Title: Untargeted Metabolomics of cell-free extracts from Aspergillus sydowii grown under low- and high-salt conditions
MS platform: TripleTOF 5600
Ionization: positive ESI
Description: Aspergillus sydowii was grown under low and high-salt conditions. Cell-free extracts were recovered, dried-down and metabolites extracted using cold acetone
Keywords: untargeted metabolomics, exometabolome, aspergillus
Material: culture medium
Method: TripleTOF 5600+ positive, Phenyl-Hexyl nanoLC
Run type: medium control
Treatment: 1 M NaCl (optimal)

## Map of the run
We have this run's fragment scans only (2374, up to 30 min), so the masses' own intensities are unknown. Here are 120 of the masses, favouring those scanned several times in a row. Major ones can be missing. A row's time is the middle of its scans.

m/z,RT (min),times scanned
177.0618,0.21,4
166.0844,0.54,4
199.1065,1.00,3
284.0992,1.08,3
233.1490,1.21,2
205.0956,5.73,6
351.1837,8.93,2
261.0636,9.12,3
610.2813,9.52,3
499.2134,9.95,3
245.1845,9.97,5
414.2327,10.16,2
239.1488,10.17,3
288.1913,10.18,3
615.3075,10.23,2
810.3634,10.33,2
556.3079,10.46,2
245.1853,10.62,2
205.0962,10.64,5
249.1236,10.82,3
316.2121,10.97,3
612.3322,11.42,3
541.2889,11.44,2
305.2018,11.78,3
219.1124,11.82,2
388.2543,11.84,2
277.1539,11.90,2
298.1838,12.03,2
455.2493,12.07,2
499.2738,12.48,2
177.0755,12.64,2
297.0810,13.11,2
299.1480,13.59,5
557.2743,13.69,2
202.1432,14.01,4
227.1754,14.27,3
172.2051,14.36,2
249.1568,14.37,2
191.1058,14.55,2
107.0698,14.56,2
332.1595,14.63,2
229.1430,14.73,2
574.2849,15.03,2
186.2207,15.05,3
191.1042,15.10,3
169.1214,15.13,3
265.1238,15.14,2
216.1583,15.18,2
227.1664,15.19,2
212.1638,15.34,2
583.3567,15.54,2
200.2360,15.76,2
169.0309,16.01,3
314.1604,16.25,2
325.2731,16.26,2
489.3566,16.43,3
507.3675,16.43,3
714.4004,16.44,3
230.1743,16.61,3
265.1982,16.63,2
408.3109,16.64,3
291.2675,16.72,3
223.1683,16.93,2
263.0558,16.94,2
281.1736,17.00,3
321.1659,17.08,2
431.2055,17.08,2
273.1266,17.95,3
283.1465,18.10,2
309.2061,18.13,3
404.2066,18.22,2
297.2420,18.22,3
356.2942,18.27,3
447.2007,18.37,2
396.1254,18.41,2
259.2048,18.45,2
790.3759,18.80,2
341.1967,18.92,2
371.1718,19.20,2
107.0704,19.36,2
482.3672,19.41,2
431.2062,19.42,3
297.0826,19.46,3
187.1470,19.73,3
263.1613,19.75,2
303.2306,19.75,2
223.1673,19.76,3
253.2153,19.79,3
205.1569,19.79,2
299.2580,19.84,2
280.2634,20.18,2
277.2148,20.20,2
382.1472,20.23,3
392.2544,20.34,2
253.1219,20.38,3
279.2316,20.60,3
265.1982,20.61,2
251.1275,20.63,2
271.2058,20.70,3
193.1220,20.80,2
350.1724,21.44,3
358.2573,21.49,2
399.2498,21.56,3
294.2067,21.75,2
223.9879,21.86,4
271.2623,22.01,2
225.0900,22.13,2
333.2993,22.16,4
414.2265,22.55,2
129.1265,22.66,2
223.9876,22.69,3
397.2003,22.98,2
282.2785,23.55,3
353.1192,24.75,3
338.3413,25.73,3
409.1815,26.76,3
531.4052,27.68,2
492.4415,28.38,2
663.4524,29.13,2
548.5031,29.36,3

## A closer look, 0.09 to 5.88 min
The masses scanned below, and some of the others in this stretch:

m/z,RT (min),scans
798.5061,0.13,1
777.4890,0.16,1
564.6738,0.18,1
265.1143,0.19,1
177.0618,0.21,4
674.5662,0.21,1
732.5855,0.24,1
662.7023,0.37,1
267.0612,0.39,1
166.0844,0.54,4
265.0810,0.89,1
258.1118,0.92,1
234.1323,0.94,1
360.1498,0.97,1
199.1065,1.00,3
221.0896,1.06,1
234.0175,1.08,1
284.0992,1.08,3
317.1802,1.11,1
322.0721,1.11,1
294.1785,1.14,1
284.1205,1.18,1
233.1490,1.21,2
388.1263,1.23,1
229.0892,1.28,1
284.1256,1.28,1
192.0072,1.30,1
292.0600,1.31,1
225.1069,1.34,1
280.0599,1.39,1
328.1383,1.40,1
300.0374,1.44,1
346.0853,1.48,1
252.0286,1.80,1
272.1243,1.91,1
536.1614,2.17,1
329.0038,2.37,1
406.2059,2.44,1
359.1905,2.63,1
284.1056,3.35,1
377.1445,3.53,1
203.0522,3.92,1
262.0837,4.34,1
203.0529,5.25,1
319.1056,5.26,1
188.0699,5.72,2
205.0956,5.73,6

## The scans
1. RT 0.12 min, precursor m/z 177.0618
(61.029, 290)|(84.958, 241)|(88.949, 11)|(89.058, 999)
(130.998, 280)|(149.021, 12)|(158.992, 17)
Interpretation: Ranked ion formulas (unconfirmed): C4H9N4O4+ 0.23.

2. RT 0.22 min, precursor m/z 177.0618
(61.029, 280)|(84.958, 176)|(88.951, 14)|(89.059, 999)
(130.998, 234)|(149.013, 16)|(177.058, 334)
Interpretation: Ranked ion formulas (unconfirmed): C4H9N4O4+ 0.26.

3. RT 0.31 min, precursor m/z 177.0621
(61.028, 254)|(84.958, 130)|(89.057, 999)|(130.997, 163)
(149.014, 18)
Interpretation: Low-mass fragments fit 61.028 C2H5O2+. Ranked ion formulas (unconfirmed): C4H9N4O4+ 0.15.

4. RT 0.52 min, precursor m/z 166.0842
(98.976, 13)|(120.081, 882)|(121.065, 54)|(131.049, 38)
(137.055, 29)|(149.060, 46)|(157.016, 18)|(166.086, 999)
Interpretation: [M+H]+ of C9H11NO2: Phenylalanine, NC(Cc1ccccc1)C(=O)O. Confidence 0.93. Class: Carboxylic acids and derivatives.
Possible structures for C9H11NO2 [M+H]+ (probability):
0.93 Phenylalanine, NC(Cc1ccccc1)C(=O)O
0.07 other
Fragment ions:
m/z 166.086 C9H12NO2+ (precursor)
m/z 149.060 C9H9O2+ (loss of NH3)
m/z 131.049 C9H7O+ (loss of H2O + NH3)
m/z 121.065 C8H9O+ (loss of CH3NO)
m/z 120.081 C8H10N+ phenylalanine immonium

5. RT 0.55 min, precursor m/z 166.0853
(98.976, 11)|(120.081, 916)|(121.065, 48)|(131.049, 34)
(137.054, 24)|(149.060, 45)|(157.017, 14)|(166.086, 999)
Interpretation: [M+H]+ of C9H11NO2: Phenylalanine, NC(Cc1ccccc1)C(=O)O. Confidence 0.93. Class: Carboxylic acids and derivatives.
Possible structures for C9H11NO2 [M+H]+ (probability):
0.93 Phenylalanine, NC(Cc1ccccc1)C(=O)O
0.07 other
Fragment ions:
m/z 166.086 C9H12NO2+ (precursor)
m/z 149.060 C9H9O2+ (loss of NH3)
m/z 121.065 C8H9O+ (loss of CH3NO)
m/z 120.081 C8H10N+ phenylalanine immonium

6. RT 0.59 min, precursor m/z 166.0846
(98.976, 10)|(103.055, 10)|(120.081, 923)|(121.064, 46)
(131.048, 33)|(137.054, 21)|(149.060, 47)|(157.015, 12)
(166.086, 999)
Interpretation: [M+H]+ of C9H11NO2: Phenylalanine, NC(Cc1ccccc1)C(=O)O. Confidence 0.93. Class: Carboxylic acids and derivatives.
Possible structures for C9H11NO2 [M+H]+ (probability):
0.93 Phenylalanine, NC(Cc1ccccc1)C(=O)O
0.07 other
Fragment ions:
m/z 166.086 C9H12NO2+ (precursor)
m/z 149.060 C9H9O2+ (loss of NH3)
m/z 121.064 C8H9O+ (loss of CH3NO)
m/z 120.081 C8H10N+ phenylalanine immonium

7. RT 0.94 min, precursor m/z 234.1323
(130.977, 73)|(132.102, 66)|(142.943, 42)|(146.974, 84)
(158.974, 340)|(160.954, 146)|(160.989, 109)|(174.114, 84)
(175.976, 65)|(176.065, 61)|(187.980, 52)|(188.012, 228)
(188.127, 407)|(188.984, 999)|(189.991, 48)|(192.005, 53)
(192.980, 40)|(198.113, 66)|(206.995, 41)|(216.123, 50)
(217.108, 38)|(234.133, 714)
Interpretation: Ion formula probably C10H20NO5+.

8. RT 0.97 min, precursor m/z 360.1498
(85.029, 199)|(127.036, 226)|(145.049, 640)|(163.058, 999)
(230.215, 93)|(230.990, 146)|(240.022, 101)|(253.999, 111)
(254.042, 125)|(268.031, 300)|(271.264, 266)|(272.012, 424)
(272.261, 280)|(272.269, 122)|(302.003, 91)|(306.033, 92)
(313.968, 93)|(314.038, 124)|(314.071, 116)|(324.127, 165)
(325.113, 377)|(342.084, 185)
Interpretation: Ion formula probably C12H26NO11+. Some main peaks are unassigned, so the spectrum may be mixed.

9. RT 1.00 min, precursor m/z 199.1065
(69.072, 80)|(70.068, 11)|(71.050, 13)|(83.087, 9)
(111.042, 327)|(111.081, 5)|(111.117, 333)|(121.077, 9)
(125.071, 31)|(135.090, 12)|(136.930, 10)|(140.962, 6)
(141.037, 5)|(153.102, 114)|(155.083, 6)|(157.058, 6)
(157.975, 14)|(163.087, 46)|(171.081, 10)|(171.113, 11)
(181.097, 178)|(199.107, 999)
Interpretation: Ion C9H15N2O3+, likely [M+H]+ of C9H14N2O3; structure open. Confidence 0.81.
Fragment ions:
m/z 199.107 C9H15N2O3+ (precursor)
m/z 181.097 C9H13N2O2+ (loss of H2O)
m/z 163.087 C9H11N2O+ (loss of 2 H2O)
m/z 153.102 C8H13N2O+ (loss of CH2O2)
m/z 125.071 C6H9N2O+ (loss of C3H6O2)
m/z 111.117 C8H15+ (loss of CN2O3)
m/z 69.072 C5H9+

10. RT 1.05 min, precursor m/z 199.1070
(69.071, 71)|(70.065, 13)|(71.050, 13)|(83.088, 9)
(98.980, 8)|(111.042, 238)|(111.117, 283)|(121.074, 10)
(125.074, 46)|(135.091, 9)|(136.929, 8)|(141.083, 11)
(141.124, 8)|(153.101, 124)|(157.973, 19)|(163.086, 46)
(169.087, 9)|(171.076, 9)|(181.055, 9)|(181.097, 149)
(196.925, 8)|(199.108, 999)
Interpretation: Ion C9H15N2O3+, likely [M+H]+ of C9H14N2O3; structure open. Confidence 0.81.
Fragment ions:
m/z 199.108 C9H15N2O3+ (precursor)
m/z 181.097 C9H13N2O2+ (loss of H2O)
m/z 163.086 C9H11N2O+ (loss of 2 H2O)
m/z 153.101 C8H13N2O+ (loss of CH2O2)
m/z 111.117 C8H15+ (loss of CN2O3)
m/z 71.050 C4H7O+
m/z 70.065 C4H8N+
m/z 69.071 C5H9+

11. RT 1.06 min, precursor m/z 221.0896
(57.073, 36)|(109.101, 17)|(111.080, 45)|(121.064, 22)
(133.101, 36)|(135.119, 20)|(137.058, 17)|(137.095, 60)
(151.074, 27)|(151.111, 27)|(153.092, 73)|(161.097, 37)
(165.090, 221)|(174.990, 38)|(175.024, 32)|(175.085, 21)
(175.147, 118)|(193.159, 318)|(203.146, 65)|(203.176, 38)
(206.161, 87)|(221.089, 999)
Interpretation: Elutes with scan 9, and the two masses fit one molecule, C9H14N2O3, as [M+H]+ there and [M+Na]+ here. So this ion is probably C9H14N2NaO3+.

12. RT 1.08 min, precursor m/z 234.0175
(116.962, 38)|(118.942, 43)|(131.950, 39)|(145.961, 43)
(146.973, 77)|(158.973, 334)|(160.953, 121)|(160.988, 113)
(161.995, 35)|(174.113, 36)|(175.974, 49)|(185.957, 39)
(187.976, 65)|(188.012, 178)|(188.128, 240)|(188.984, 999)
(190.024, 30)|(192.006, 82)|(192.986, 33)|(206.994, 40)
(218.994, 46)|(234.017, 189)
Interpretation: Reads as inorganic or metal-containing ion. Confidence 0.80.

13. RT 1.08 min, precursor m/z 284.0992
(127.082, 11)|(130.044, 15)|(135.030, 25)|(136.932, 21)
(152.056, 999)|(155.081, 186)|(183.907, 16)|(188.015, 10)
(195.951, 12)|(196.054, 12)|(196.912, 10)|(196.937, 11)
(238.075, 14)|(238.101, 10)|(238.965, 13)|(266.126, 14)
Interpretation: Ion formula probably C10H14N5O5+. A better scan would help confirm this. Confidence 0.73.
Fragment ions:
m/z 155.081 C7H11N2O2+

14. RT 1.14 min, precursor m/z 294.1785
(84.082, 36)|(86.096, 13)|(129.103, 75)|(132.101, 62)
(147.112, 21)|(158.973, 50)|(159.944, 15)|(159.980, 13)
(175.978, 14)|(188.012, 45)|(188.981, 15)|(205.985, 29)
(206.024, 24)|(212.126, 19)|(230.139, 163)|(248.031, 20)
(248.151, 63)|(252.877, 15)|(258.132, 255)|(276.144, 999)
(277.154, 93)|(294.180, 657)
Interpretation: Ranked ion formulas (unconfirmed): C15H24N3O3+ 0.53. Top candidate: [M+H]+ of C15H23N3O3. Assuming C15H24N3O3+: fragments: 277.154 C15H21N2O3+, 132.101 C6H14NO2+, 129.103 C6H13N2O+.

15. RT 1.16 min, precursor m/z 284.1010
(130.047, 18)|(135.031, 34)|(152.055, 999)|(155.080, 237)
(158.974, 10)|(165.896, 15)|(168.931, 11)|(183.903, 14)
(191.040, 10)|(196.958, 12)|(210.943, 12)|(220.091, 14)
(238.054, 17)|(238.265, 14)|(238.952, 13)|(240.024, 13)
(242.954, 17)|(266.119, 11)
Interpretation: Ion formula probably C10H14N5O5+. A better scan would help confirm this. Confidence 0.69.

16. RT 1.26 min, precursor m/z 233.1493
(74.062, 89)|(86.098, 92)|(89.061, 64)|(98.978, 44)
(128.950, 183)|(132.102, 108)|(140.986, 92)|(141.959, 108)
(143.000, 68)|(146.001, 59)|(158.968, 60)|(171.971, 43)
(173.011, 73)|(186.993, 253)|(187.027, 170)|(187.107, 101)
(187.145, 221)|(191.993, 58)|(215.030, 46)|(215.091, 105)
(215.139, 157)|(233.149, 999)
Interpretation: Ion C10H21N2O4+, likely [M+H]+ of C10H20N2O4; structure open.

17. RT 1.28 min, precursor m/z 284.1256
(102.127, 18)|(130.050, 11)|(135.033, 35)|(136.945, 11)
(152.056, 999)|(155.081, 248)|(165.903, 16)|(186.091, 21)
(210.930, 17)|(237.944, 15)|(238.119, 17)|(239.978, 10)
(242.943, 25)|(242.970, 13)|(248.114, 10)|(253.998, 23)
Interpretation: Ranked ion formulas (unconfirmed): C12H18N3O5+ 0.14.

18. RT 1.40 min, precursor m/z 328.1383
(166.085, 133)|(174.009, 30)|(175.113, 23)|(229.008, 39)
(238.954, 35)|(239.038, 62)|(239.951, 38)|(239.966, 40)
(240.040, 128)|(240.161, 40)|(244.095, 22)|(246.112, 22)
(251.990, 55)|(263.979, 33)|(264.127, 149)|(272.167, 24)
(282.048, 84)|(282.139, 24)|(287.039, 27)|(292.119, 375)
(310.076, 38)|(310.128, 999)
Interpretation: Neutral losses: H2O to 310.128, 2 H2O to 292.119, C6H10O5 to 166.085. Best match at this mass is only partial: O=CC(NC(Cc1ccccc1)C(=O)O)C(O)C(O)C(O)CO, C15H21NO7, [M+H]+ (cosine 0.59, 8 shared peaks).

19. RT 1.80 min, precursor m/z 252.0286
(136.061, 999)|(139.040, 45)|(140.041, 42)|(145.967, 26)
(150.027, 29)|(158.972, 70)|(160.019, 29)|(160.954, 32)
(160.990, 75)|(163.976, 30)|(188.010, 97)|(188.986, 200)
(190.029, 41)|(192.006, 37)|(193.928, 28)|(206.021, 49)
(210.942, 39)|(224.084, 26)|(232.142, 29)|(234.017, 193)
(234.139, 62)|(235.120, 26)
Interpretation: Neutral losses: H2O to 234.017. Ranked ion formulas (unconfirmed): C6H10N3O6S+ 0.31; C9H11NNaO4S+ 0.13.

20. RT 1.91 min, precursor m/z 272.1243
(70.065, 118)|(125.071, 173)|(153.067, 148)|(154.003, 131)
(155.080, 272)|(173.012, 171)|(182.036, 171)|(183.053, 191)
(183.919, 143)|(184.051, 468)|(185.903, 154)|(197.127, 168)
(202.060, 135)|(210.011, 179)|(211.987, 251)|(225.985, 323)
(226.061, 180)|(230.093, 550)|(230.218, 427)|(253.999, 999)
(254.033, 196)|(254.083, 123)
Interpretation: Low-mass fragments fit 70.065 C4H8N+.

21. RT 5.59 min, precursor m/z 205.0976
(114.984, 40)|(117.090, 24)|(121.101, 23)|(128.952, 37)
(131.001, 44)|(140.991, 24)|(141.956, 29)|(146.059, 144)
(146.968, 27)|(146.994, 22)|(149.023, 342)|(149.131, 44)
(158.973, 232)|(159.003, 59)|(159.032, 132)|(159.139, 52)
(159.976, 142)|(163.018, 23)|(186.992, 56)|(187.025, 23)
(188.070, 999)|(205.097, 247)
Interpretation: Ion C11H13N2O2+, likely [M+H]+ of C11H12N2O2; structure open. Confidence 0.84.
Fragment ions:
m/z 205.097 C11H13N2O2+ (precursor)
m/z 188.070 C11H10NO2+ (loss of NH3)
m/z 146.059 C9H8NO+ (loss of C2H5NO)

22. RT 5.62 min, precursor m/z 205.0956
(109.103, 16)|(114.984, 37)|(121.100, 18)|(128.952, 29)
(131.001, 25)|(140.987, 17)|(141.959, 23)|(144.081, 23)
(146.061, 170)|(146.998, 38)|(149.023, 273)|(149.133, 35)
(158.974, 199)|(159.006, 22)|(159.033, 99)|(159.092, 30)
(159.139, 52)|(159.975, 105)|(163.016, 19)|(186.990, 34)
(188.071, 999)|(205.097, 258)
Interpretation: Ion C11H13N2O2+, likely [M+H]+ of C11H12N2O2; structure open. A better scan would help confirm this. Confidence 0.79.
Fragment ions:
m/z 205.097 C11H13N2O2+ (precursor)
m/z 188.071 C11H10NO2+ (loss of NH3)
m/z 146.061 C9H8NO+ (loss of C2H5NO)

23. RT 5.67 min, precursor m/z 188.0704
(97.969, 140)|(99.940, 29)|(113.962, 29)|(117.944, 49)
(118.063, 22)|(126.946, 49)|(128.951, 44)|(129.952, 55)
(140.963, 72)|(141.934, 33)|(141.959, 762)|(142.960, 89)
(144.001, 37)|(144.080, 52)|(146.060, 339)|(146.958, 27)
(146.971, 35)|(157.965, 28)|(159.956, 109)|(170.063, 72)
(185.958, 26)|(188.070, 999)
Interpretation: Elutes with scan 21, and together they fit one molecule, C11H12N2O2, as [M+H]+ there and [M+H-NH3]+ here. The ion is then C11H10NO2+.

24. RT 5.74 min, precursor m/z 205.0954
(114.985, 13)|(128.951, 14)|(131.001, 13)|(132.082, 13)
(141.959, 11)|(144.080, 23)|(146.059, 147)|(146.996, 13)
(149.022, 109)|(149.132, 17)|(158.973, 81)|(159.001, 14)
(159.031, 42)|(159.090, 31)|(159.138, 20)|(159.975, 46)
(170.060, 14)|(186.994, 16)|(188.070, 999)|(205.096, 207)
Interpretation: [M+H]+ of C11H12N2O2, probably Tryptophan, NC(Cc1c[nH]c2ccccc12)C(=O)O. Confidence 0.75. Class: Indoles and derivatives.
Possible structures for C11H12N2O2 [M+H]+ (probability):
0.75 Tryptophan, NC(Cc1c[nH]c2ccccc12)C(=O)O
0.25 other
Fragment ions:
m/z 205.096 C11H13N2O2+ (precursor)
m/z 188.070 C11H10NO2+ (loss of NH3)
m/z 146.059 C9H8NO+ (loss of C2H5NO)

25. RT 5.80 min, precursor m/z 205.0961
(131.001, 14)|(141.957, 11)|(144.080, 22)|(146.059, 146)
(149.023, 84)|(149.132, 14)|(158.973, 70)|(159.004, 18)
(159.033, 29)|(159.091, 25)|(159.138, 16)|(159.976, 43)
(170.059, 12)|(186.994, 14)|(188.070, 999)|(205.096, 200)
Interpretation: [M+H]+ of C11H12N2O2, probably Tryptophan, NC(Cc1c[nH]c2ccccc12)C(=O)O. Confidence 0.75. Class: Indoles and derivatives.
Possible structures for C11H12N2O2 [M+H]+ (probability):
0.75 Tryptophan, NC(Cc1c[nH]c2ccccc12)C(=O)O
0.25 other
Fragment ions:
m/z 205.096 C11H13N2O2+ (precursor)
m/z 188.070 C11H10NO2+ (loss of NH3)
m/z 146.059 C9H8NO+ (loss of C2H5NO)

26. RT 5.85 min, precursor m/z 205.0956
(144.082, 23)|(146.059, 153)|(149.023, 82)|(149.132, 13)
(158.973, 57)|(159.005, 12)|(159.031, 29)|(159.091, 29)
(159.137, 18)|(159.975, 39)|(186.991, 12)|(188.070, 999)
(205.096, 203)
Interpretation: [M+H]+ of C11H12N2O2, probably Tryptophan, NC(Cc1c[nH]c2ccccc12)C(=O)O. Confidence 0.75. Class: Indoles and derivatives.
Possible structures for C11H12N2O2 [M+H]+ (probability):
0.75 Tryptophan, NC(Cc1c[nH]c2ccccc12)C(=O)O
0.25 other
Fragment ions:
m/z 205.096 C11H13N2O2+ (precursor)
m/z 188.070 C11H10NO2+ (loss of NH3)
m/z 146.059 C9H8NO+ (loss of C2H5NO)

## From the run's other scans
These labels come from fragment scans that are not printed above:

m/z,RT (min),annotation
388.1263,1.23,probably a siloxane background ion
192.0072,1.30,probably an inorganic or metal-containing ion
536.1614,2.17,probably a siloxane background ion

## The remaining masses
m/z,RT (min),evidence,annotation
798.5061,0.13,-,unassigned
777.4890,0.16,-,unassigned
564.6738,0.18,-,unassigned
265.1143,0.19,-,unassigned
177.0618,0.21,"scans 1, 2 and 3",unassigned
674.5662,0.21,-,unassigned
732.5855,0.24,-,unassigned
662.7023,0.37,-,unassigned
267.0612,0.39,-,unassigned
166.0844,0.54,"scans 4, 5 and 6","Phenylalanine, C9H11NO2 [M+H]+"
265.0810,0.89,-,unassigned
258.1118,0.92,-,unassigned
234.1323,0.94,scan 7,tentatively C10H20NO5+
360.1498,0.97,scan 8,tentatively C12H26NO11+ (the spectrum may be mixed)
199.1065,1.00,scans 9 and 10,probably C9H14N2O3 [M+H]+
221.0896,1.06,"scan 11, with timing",probably [M+Na]+ of the molecule that gives 199.1065 (C9H14N2O3)
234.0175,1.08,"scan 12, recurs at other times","probably an inorganic or metal-containing ion (perhaps background, or a peak's tail)"
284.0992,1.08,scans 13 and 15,tentatively C10H14N5O5+
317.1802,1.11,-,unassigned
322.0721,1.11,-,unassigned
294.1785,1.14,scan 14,unassigned
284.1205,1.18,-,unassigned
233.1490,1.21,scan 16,probably C10H20N2O4 [M+H]+
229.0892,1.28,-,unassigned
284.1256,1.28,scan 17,unassigned
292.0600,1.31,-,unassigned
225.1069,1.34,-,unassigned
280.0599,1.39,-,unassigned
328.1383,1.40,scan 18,unassigned
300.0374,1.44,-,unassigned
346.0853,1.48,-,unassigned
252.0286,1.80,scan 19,unassigned
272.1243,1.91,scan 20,unassigned
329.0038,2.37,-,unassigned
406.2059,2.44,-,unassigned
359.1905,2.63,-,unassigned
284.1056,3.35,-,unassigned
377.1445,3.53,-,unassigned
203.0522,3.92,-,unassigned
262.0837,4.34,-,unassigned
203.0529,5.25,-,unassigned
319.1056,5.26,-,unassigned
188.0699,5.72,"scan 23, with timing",probably [M+H-NH3]+ of the molecule that gives 205.0956 (likely Tryptophan)
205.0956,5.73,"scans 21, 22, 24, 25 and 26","likely Tryptophan, C11H12N2O2 [M+H]+"

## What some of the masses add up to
- At 1.00 min, 2 masses probably come from one molecule, C9H14N2O3: 199.1065 [M+H]+ and 221.0896 [M+Na]+.
- At 5.73 min, 2 masses probably come from one molecule, likely Tryptophan (C11H12N2O2): 205.0956 [M+H]+ and 188.0699 [M+H-NH3]+.